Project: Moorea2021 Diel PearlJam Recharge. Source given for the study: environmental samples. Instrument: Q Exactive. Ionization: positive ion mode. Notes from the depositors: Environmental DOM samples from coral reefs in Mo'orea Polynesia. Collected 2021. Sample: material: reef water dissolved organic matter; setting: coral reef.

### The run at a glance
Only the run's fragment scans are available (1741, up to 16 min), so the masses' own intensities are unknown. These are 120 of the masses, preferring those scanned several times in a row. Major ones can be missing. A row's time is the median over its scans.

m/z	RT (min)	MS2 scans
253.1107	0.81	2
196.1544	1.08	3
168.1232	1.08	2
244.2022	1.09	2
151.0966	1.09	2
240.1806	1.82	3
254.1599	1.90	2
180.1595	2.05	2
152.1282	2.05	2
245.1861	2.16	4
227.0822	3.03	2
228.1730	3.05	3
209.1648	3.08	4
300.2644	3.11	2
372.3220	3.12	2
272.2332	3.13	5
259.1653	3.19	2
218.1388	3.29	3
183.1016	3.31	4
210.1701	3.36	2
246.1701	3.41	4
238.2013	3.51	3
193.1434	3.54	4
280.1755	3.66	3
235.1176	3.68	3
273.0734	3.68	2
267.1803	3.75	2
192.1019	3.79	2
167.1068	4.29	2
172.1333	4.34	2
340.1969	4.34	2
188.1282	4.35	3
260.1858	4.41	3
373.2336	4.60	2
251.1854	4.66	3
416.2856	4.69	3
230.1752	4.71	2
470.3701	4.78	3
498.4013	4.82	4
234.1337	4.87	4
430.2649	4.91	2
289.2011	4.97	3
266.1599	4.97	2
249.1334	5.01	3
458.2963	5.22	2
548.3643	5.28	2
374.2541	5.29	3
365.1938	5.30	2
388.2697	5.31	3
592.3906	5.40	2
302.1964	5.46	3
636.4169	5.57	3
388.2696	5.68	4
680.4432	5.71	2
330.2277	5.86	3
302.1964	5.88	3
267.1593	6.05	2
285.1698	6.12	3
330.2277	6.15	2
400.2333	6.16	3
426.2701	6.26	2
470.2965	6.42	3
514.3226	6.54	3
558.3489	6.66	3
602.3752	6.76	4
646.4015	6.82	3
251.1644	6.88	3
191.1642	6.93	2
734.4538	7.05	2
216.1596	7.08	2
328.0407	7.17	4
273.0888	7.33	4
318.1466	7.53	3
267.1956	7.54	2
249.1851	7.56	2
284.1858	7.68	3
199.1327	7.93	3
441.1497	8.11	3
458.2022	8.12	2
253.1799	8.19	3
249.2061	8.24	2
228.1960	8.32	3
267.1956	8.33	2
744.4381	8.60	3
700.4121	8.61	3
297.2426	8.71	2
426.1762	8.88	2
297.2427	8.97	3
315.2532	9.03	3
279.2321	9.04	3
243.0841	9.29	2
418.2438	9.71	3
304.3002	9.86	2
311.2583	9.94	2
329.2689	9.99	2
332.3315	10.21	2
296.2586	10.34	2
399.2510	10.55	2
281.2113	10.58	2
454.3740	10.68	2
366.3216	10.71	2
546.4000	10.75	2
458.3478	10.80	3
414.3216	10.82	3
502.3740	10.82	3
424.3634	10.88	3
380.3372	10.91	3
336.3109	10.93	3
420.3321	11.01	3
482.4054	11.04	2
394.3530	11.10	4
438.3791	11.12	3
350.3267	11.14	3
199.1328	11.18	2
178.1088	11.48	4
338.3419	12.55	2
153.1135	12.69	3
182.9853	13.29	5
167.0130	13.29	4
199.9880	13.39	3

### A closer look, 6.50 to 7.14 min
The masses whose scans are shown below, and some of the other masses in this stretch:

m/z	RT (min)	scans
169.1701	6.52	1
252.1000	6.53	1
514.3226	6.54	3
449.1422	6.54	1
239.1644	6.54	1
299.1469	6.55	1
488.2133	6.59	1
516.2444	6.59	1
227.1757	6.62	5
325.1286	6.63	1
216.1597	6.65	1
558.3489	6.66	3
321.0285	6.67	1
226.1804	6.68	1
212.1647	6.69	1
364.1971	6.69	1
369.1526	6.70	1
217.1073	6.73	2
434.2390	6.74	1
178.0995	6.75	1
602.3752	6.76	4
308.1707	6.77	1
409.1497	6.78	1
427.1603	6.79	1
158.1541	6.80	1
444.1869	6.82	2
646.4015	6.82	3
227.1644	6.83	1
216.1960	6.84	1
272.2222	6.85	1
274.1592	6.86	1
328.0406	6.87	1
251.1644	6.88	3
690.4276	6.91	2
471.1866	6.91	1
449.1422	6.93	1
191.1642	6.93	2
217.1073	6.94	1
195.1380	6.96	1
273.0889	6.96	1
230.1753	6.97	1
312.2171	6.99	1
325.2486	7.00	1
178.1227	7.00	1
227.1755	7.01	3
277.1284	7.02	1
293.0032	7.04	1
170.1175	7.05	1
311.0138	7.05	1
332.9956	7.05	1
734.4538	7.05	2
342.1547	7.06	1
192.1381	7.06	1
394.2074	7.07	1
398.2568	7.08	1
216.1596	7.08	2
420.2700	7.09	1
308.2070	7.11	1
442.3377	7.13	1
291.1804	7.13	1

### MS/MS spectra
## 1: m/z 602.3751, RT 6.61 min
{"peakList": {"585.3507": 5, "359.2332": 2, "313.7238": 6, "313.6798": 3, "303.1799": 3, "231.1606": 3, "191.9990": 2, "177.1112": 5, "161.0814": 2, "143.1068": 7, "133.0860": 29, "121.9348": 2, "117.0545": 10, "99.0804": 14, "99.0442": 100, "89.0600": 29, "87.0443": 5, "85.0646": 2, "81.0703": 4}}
C27H56NO13+; most likely C27H52O13 as [M+NH4]+. No structure assigned.
Annotated peaks: m/z 81.0703 C6H9+ | m/z 87.0443 C4H7O2+ | m/z 89.0600 C4H9O2+ | m/z 99.0442 C5H7O2+ | m/z 99.0804 C6H11O+ | m/z 117.0545 C5H9O3+ | m/z 133.0860 C6H13O3+ | m/z 143.1068 C8H15O2+ | m/z 585.3507 C27H53O13+ (NH3 lost)

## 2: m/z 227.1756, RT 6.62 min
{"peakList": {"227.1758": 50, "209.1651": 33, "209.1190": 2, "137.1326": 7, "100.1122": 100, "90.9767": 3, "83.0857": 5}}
Ion formula C12H23N2O2+; adduct and structure open.
Annotated peaks: m/z 83.0857 C6H11+ | m/z 100.1122 C6H14N+ | m/z 137.1326 C10H17+ (C2H6N2O2 lost) | m/z 209.1651 C12H21N2O+ (H2O lost) | m/z 227.1758 precursor

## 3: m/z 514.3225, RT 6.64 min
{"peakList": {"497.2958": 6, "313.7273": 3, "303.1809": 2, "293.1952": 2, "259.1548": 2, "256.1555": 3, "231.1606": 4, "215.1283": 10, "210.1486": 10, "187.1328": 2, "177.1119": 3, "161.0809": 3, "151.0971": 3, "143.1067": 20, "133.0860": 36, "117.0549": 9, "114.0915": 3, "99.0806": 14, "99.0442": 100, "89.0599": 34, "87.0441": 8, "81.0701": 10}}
C23H48NO11+; most likely C23H44O11 as [M+NH4]+. No structure assigned.
Annotated peaks: m/z 81.0701 C6H9+ | m/z 87.0441 C4H7O2+ | m/z 89.0599 C4H9O2+ | m/z 99.0442 C5H7O2+ | m/z 99.0806 C6H11O+ | m/z 117.0549 C5H9O3+ | m/z 133.0860 C6H13O3+ | m/z 143.1067 C8H15O2+ | m/z 210.1486 C12H20NO2+ | m/z 215.1283 C11H19O4+ | m/z 497.2958 C23H45O11+ (NH3 lost)

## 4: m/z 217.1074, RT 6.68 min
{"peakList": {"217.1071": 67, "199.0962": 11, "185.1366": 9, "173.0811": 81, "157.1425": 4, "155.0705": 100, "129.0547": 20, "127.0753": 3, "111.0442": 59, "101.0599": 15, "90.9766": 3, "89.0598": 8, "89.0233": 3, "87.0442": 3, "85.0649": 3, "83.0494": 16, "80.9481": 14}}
Ion formula C10H17O5+; adduct and structure open.
Annotated peaks: m/z 83.0494 C5H7O+ | m/z 89.0598 C4H9O2+ | m/z 101.0599 C5H9O2+ | m/z 111.0442 C6H7O2+ | m/z 129.0547 C6H9O3+ (C4H8O2 lost) | m/z 155.0705 C8H11O3+ (C2H6O2 lost) | m/z 173.0811 C8H13O4+ (C2H4O lost) | m/z 199.0962 C10H15O4+ (H2O lost) | m/z 217.1071 precursor

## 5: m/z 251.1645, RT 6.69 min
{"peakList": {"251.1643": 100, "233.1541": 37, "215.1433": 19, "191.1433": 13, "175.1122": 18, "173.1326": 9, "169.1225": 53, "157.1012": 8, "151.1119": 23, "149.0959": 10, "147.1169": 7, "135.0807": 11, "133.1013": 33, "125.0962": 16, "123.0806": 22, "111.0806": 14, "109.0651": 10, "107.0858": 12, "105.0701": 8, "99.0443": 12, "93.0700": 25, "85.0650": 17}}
Ion formula C15H23O3+; adduct and structure open.
Annotated peaks: m/z 85.0650 C5H9O+ | m/z 93.0700 C7H9+ | m/z 99.0443 C5H7O2+ | m/z 105.0701 C8H9+ | m/z 107.0858 C8H11+ | m/z 109.0651 C7H9O+ | m/z 111.0806 C7H11O+ | m/z 123.0806 C8H11O+ | m/z 125.0962 C8H13O+ | m/z 133.1013 C10H13+ | m/z 135.0807 C9H11O+ | m/z 147.1169 C11H15+ | m/z 149.0959 C10H13O+ | m/z 151.1119 C10H15O+ | m/z 157.1012 C12H13+ | m/z 169.1225 C10H17O2+ (C5H6O lost) | m/z 173.1326 C13H17+ (C2H6O3 lost) | m/z 175.1122 C12H15O+ (C3H8O2 lost) | m/z 191.1433 C13H19O+ (C2H4O2 lost) | m/z 215.1433 C15H19O+ (2 H2O lost) | m/z 233.1541 C15H21O2+ (H2O lost) | m/z 251.1643 precursor

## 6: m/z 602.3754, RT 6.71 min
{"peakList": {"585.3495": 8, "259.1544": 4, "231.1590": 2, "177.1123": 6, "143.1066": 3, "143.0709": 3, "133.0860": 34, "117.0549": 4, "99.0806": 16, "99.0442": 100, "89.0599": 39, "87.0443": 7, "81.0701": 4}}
C27H56NO13+; most likely C27H52O13 as [M+NH4]+. No structure assigned.
Annotated peaks: m/z 81.0701 C6H9+ | m/z 87.0443 C4H7O2+ | m/z 89.0599 C4H9O2+ | m/z 99.0442 C5H7O2+ | m/z 99.0806 C6H11O+ | m/z 133.0860 C6H13O3+ | m/z 177.1123 C8H17O4+ | m/z 585.3495 C27H53O13+ (NH3 lost)

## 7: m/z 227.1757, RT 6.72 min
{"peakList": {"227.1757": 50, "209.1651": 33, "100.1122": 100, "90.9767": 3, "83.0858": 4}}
Ion formula C12H23N2O2+; adduct and structure open.
Annotated peaks: m/z 100.1122 C6H14N+ | m/z 209.1651 C12H21N2O+ (H2O lost) | m/z 227.1757 precursor

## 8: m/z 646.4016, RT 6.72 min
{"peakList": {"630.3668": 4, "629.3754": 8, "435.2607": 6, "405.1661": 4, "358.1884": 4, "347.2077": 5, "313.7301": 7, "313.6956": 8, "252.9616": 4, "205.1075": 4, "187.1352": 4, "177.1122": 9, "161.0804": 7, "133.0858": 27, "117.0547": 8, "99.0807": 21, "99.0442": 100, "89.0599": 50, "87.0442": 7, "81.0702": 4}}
C29H60NO14+; most likely C29H56O14 as [M+NH4]+. No structure assigned. Likely class: Carboxylic acids and derivatives.
Chance of each structure for C29H56O14 [M+NH4]+: C#CCOCCOCCOCCOCCOCCOCCOCCOCCOCCOCCOCCOCCOCCO, p=0.21 | none of these, p=0.79
Annotated peaks: m/z 81.0702 C6H9+ | m/z 87.0442 C4H7O2+ | m/z 89.0599 C4H9O2+ | m/z 99.0442 C5H7O2+ | m/z 99.0807 C6H11O+ | m/z 117.0547 C5H9O3+ | m/z 133.0858 C6H13O3+ | m/z 161.0804 C7H13O4+ | m/z 177.1122 C8H17O4+ | m/z 205.1075 C9H17O5+ | m/z 347.2077 C17H31O7+ | m/z 629.3754 C29H57O14+ (NH3 lost)

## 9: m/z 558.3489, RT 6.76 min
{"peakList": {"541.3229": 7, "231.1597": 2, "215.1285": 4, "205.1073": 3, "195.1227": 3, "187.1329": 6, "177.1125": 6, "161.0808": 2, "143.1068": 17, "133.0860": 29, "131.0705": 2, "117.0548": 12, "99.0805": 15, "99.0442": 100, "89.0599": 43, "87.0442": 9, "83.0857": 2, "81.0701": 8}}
C25H52NO12+; most likely C25H48O12 as [M+NH4]+. No structure assigned.
Annotated peaks: m/z 81.0701 C6H9+ | m/z 87.0442 C4H7O2+ | m/z 89.0599 C4H9O2+ | m/z 99.0442 C5H7O2+ | m/z 99.0805 C6H11O+ | m/z 117.0548 C5H9O3+ | m/z 133.0860 C6H13O3+ | m/z 143.1068 C8H15O2+ | m/z 177.1125 C8H17O4+ | m/z 187.1329 C10H19O3+ | m/z 541.3229 C25H49O12+ (NH3 lost)

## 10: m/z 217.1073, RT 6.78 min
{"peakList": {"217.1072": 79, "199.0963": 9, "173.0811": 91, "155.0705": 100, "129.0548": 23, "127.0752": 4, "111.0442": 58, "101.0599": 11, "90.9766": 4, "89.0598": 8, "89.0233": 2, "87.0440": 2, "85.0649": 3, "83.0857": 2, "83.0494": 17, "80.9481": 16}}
Ion formula C10H17O5+; adduct and structure open. May be an in-source fragment.
Annotated peaks: m/z 83.0494 C5H7O+ | m/z 89.0598 C4H9O2+ | m/z 101.0599 C5H9O2+ | m/z 111.0442 C6H7O2+ | m/z 127.0752 C7H11O2+ (C3H6O3 lost) | m/z 129.0548 C6H9O3+ (C4H8O2 lost) | m/z 155.0705 C8H11O3+ (C2H6O2 lost) | m/z 173.0811 C8H13O4+ (C2H4O lost) | m/z 199.0963 C10H15O4+ (H2O lost) | m/z 217.1072 precursor

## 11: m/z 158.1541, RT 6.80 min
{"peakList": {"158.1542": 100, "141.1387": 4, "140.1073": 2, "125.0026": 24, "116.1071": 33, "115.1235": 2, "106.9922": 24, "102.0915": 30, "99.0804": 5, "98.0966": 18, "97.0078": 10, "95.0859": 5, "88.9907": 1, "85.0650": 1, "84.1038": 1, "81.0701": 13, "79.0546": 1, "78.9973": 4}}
C9H20NO+; most likely C9H19NO as [M+H]+. No structure assigned.
Annotated peaks: m/z 81.0701 C6H9+ | m/z 85.0650 C5H9O+ (C4H11N lost) | m/z 95.0859 C7H11+ | m/z 98.0966 C6H12N+ (C3H8O lost) | m/z 99.0804 C6H11O+ (C3H9N lost) | m/z 102.0915 C5H12NO+ (C4H8 lost) | m/z 116.1071 C6H14NO+ (C3H6 lost) | m/z 158.1542 precursor

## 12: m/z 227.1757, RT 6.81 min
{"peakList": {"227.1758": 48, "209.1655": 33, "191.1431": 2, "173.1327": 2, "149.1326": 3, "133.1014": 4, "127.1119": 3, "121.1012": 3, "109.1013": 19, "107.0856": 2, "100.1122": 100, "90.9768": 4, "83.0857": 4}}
Ion formula C12H23N2O2+; adduct and structure open.
Annotated peaks: m/z 100.1122 C6H14N+ | m/z 109.1013 C8H13+ | m/z 209.1655 C12H21N2O+ (H2O lost) | m/z 227.1758 precursor

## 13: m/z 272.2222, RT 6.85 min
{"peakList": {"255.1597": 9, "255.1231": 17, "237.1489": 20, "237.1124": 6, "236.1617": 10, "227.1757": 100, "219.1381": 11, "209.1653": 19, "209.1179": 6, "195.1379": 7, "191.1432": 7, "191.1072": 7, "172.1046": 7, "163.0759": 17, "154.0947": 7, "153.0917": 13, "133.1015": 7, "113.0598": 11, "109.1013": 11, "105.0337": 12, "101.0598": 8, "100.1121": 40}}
Best ion formula, uncertain: C15H30NO3+. Much of the strong signal is not assigned to this ion.

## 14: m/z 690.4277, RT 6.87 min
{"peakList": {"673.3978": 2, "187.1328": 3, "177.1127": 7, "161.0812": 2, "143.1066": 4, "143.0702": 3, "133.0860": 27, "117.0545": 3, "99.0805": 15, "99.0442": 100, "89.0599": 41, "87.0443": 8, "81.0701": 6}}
C31H64NO15+; most likely C31H60O15 as [M+NH4]+. No structure assigned. Likely class: Organooxygen compounds.
Chance of each structure for C31H60O15 [M+NH4]+: C#CCOCCOCCOCCOCCOCCOCCOCCOCCOCCOCCOCCOCCOCCOCCO, p=0.19 | C=CC(=O)OCCOCCOCCOCCOCCOCCOCCOCCOCCOCCOCCOCCOCCOCC, p=0.06 | none of these, p=0.75
Annotated peaks: m/z 81.0701 C6H9+ | m/z 87.0443 C4H7O2+ | m/z 89.0599 C4H9O2+ | m/z 99.0442 C5H7O2+ | m/z 99.0805 C6H11O+ | m/z 133.0860 C6H13O3+ | m/z 177.1127 C8H17O4+

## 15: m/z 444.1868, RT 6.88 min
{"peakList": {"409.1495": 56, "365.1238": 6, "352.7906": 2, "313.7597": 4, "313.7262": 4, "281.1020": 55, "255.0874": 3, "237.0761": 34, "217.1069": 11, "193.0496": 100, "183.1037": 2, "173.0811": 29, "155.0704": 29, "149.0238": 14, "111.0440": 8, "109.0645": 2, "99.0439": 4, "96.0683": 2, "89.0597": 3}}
C20H30NO10+; most likely C20H26O10 as [M+NH4]+. No structure assigned.
Annotated peaks: m/z 111.0440 C6H7O2+ | m/z 149.0238 C8H5O3+ | m/z 155.0704 C8H11O3+ | m/z 173.0811 C8H13O4+ | m/z 193.0496 C10H9O4+ | m/z 217.1069 C10H17O5+ | m/z 237.0761 C12H13O5+ | m/z 281.1020 C14H17O6+ | m/z 365.1238 C18H21O8+ | m/z 409.1495 C20H25O9+ (H2O + NH3 lost)

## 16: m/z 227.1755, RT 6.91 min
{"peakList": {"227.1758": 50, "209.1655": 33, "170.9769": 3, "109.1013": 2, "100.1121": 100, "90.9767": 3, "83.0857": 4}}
Ion formula C12H23N2O2+; adduct and structure open.
Annotated peaks: m/z 83.0857 C6H11+ | m/z 100.1121 C6H14N+ | m/z 209.1655 C12H21N2O+ (H2O lost) | m/z 227.1758 precursor

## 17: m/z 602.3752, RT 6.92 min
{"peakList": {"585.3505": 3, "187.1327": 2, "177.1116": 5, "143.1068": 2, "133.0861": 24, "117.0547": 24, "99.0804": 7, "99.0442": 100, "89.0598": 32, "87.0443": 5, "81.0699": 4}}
C27H56NO13+; most likely C27H52O13 as [M+NH4]+. No structure assigned.
Annotated peaks: m/z 87.0443 C4H7O2+ | m/z 89.0598 C4H9O2+ | m/z 99.0442 C5H7O2+ | m/z 99.0804 C6H11O+ | m/z 117.0547 C5H9O3+ | m/z 133.0861 C6H13O3+ | m/z 177.1116 C8H17O4+

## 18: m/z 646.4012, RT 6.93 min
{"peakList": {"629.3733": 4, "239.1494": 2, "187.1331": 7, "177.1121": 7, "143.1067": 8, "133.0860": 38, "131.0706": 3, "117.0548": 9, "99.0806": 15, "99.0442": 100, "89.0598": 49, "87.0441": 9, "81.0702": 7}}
C29H60NO14+; most likely C29H56O14 as [M+NH4]+. No structure assigned.
Chance of each structure for C29H56O14 [M+NH4]+: C#CCOCCOCCOCCOCCOCCOCCOCCOCCOCCOCCOCCOCCOCCO, p=0.21 | none of these, p=0.79
Annotated peaks: m/z 81.0702 C6H9+ | m/z 87.0441 C4H7O2+ | m/z 89.0598 C4H9O2+ | m/z 99.0442 C5H7O2+ | m/z 99.0806 C6H11O+ | m/z 117.0548 C5H9O3+ | m/z 133.0860 C6H13O3+ | m/z 143.1067 C8H15O2+ | m/z 177.1121 C8H17O4+ | m/z 187.1331 C10H19O3+

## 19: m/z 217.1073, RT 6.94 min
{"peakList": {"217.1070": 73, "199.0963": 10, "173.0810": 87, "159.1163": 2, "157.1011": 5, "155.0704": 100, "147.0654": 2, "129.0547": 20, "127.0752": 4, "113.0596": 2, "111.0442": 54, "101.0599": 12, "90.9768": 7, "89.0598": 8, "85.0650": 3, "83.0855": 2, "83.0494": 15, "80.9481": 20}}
Ion formula C10H17O5+; adduct and structure open.
Annotated peaks: m/z 83.0494 C5H7O+ | m/z 89.0598 C4H9O2+ | m/z 101.0599 C5H9O2+ | m/z 111.0442 C6H7O2+ | m/z 127.0752 C7H11O2+ (C3H6O3 lost) | m/z 129.0547 C6H9O3+ (C4H8O2 lost) | m/z 155.0704 C8H11O3+ (C2H6O2 lost) | m/z 173.0810 C8H13O4+ (C2H4O lost) | m/z 199.0963 C10H15O4+ (H2O lost) | m/z 217.1070 precursor

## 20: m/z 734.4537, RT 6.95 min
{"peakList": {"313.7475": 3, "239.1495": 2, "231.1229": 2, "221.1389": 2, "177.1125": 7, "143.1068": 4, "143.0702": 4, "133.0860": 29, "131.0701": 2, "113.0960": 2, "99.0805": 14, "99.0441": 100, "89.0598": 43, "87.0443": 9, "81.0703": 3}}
C33H68NO16+; most likely C33H64O16 as [M+NH4]+. No structure assigned.
Annotated peaks: m/z 87.0443 C4H7O2+ | m/z 89.0598 C4H9O2+ | m/z 99.0441 C5H7O2+ | m/z 99.0805 C6H11O+ | m/z 133.0860 C6H13O3+ | m/z 143.0702 C7H11O3+ | m/z 177.1125 C8H17O4+

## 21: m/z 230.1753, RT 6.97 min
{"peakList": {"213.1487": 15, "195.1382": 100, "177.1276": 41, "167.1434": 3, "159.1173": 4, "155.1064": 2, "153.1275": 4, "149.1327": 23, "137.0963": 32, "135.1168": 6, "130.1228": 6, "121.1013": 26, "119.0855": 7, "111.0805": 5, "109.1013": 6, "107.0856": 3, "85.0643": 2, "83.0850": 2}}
Ion formula C12H24NO3+; adduct and structure open. Likely class: Lactones.
Annotated peaks: m/z 109.1013 C8H13+ | m/z 111.0805 C7H11O+ | m/z 119.0855 C9H11+ | m/z 121.1013 C9H13+ | m/z 135.1168 C10H15+ | m/z 137.0963 C9H13O+ | m/z 149.1327 C11H17+ | m/z 177.1276 C12H17O+ (2 H2O + NH3 lost) | m/z 195.1382 C12H19O2+ (H2O + NH3 lost) | m/z 213.1487 C12H21O3+ (NH3 lost)

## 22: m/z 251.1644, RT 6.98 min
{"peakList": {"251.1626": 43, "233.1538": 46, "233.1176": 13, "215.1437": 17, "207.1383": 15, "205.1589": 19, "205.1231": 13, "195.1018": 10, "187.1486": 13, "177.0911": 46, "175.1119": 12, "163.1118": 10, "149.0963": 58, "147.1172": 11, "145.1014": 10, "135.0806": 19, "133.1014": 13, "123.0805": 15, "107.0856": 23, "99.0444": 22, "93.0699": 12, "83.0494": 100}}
C15H23O3+; most likely C15H22O3 as [M+H]+. No structure assigned.
Annotated peaks: m/z 83.0494 C5H7O+ | m/z 93.0699 C7H9+ | m/z 99.0444 C5H7O2+ | m/z 107.0856 C8H11+ | m/z 123.0805 C8H11O+ | m/z 133.1014 C10H13+ | m/z 135.0806 C9H11O+ | m/z 145.1014 C11H13+ | m/z 147.1172 C11H15+ | m/z 149.0963 C10H13O+ | m/z 163.1118 C11H15O+ (C4H8O2 lost) | m/z 175.1119 C12H15O+ (C3H8O2 lost) | m/z 177.0911 C11H13O2+ (C4H10O lost) | m/z 187.1486 C14H19+ (CH2O2 + H2O lost) | m/z 195.1018 C11H15O3+ (C4H8 lost) | m/z 205.1231 C13H17O2+ (C2H6O lost) | m/z 205.1589 C14H21O+ (CH2O2 lost) | m/z 207.1383 C13H19O2+ (C2H4O lost) | m/z 215.1437 C15H19O+ (2 H2O lost) | m/z 233.1538 C15H21O2+ (H2O lost) | m/z 251.1626 precursor

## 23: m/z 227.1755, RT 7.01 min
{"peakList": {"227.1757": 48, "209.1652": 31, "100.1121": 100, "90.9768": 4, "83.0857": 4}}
Ion formula C12H23N2O2+; adduct and structure open.
Annotated peaks: m/z 100.1121 C6H14N+ | m/z 209.1652 C12H21N2O+ (H2O lost) | m/z 227.1757 precursor

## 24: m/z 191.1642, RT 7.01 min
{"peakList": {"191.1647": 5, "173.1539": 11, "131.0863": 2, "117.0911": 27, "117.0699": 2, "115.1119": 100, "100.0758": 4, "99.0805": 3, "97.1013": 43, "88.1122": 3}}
C10H23O3+; most likely C10H22O3 as [M+H]+. No structure assigned. Likely class: Organooxygen compounds.
Chance of each structure for C10H22O3 [M+H]+: 1-(1-butoxypropan-2-yloxy)propan-2-ol, CCCCOCC(C)OCC(C)O, p=0.22 | none of these, p=0.78
Annotated peaks: m/z 97.1013 C7H13+ | m/z 115.1119 C7H15O+ (C3H8O2 lost) | m/z 117.0911 C6H13O2+ (C4H10O lost) | m/z 173.1539 C10H21O2+ (H2O lost) | m/z 191.1647 precursor

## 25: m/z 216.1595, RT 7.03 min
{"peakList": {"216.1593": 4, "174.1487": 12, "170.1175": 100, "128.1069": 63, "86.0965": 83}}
[M+H]+ of C11H21NO3: Ethyl 3-(N-butylacetamido)propionate, CCCCN(CCC(=O)OCC)C(C)=O.
Chance of each structure for C11H21NO3 [M+H]+: Ethyl 3-(N-butylacetamido)propionate, CCCCN(CCC(=O)OCC)C(C)=O, p=0.96 | none of these, p=0.04
Annotated peaks: m/z 86.0965 C5H12N+ | m/z 128.1069 C7H14NO+ (piece *CN(CCCC)C(C)=O) | m/z 170.1175 C9H16NO2+ (C2H6O lost) | m/z 174.1487 C9H20NO2+ (C2H2O lost) | m/z 216.1593 precursor

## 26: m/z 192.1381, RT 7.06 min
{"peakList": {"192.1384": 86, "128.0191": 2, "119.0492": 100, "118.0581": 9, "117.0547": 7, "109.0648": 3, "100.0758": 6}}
Ion formula C12H18NO+; adduct and structure open. Likely class: Benzene and substituted derivatives.
Annotated peaks: m/z 100.0758 C5H10NO+ (C7H8 lost) | m/z 119.0492 C8H7O+ (C4H11N lost) | m/z 192.1384 precursor

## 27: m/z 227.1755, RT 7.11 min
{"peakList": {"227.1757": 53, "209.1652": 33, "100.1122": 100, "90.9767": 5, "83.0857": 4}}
Ion formula C12H23N2O2+; adduct and structure open.
Annotated peaks: m/z 83.0857 C6H11+ | m/z 100.1122 C6H14N+ | m/z 209.1652 C12H21N2O+ (H2O lost) | m/z 227.1757 precursor

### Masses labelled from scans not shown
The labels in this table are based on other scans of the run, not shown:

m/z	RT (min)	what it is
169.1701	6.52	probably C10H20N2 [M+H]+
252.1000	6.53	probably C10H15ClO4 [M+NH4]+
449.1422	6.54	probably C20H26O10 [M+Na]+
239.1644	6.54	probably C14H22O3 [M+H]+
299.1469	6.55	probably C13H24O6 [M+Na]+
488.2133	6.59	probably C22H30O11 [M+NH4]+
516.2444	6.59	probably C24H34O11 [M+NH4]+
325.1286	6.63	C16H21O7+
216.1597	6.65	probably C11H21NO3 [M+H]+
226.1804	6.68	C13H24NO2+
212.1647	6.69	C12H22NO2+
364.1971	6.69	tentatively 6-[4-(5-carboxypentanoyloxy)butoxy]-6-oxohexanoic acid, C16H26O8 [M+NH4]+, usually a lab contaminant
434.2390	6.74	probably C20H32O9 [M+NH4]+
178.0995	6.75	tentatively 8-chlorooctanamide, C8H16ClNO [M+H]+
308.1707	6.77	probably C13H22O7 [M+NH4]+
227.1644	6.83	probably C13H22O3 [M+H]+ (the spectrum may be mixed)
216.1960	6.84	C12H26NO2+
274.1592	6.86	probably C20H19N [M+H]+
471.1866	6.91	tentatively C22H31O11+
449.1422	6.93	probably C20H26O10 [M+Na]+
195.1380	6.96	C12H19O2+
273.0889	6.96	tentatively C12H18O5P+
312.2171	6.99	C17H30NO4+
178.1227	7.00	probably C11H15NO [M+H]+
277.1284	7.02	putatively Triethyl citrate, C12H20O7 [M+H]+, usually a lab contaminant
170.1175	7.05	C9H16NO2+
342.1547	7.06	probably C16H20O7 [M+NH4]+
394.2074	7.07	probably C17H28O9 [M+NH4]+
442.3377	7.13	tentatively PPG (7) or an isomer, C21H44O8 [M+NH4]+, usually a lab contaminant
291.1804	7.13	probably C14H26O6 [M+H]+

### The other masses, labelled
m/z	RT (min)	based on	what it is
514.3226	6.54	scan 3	probably C23H44O11 [M+NH4]+, in a PEG-type series, so probably a contaminant
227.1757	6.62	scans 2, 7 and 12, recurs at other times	C12H23N2O2+ (perhaps background, or a peak's tail)
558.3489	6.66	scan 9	probably C25H48O12 [M+NH4]+, in a PEG-type series, so probably a contaminant
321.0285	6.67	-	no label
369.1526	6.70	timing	probably [M+Na]+ of the molecule that gives 364.1971 (C16H26O8), usually a lab contaminant
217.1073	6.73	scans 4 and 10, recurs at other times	C10H17O5+ (perhaps background, or a peak's tail)
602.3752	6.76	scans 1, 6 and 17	probably C27H52O13 [M+NH4]+, in a PEG-type series, so probably a contaminant
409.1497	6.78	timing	probably [M+H-H2O]+ of the molecule that gives 444.1869 (C20H26O10)
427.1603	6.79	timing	probably [M+H]+ of the molecule that gives 444.1869 (C20H26O10)
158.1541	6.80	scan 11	probably C9H19NO [M+H]+
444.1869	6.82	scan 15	probably C20H26O10 [M+NH4]+
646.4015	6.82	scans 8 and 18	probably C29H56O14 [M+NH4]+, in a PEG-type series, so probably a contaminant
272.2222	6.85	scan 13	tentatively C15H30NO3+ (the spectrum may be mixed)
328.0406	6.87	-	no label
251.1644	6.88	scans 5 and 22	probably C15H22O3 [M+H]+
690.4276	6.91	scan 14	probably C31H60O15 [M+NH4]+, in a PEG-type series, so probably a contaminant
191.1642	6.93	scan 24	probably C10H22O3 [M+H]+
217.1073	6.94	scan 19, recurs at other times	C10H17O5+ (perhaps background, or a peak's tail)
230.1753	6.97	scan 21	C12H24NO3+
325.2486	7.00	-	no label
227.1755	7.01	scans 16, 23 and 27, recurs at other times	C12H23N2O2+ (perhaps background, or a peak's tail)
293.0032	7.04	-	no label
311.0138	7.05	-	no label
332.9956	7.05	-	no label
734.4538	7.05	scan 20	probably C33H64O16 [M+NH4]+, in a PEG-type series, so probably a contaminant
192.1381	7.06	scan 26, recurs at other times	C12H18NO+ (perhaps background, or a peak's tail)
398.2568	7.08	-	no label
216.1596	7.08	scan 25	Ethyl 3-(N-butylacetamido)propionate, C11H21NO3 [M+H]+
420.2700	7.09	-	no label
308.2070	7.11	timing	probably [M+NH4]+ of the molecule that gives 291.1804 (C14H26O6)

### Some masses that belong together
- At 6.69 min, 2 masses probably come from one molecule, tentatively 6-[4-(5-carboxypentanoyloxy)butoxy]-6-oxohexanoic acid (C16H26O8), usually a lab contaminant: 364.1971 [M+NH4]+ and 369.1526 [M+Na]+.
- At 6.82 min, 3 masses probably come from one molecule, C20H26O10: 444.1869 [M+NH4]+, 427.1603 [M+H]+ and 409.1497 [M+H-H2O]+.
- At 7.13 min, 2 masses probably come from one molecule, C14H26O6: 291.1804 [M+H]+ and 308.2070 [M+NH4]+.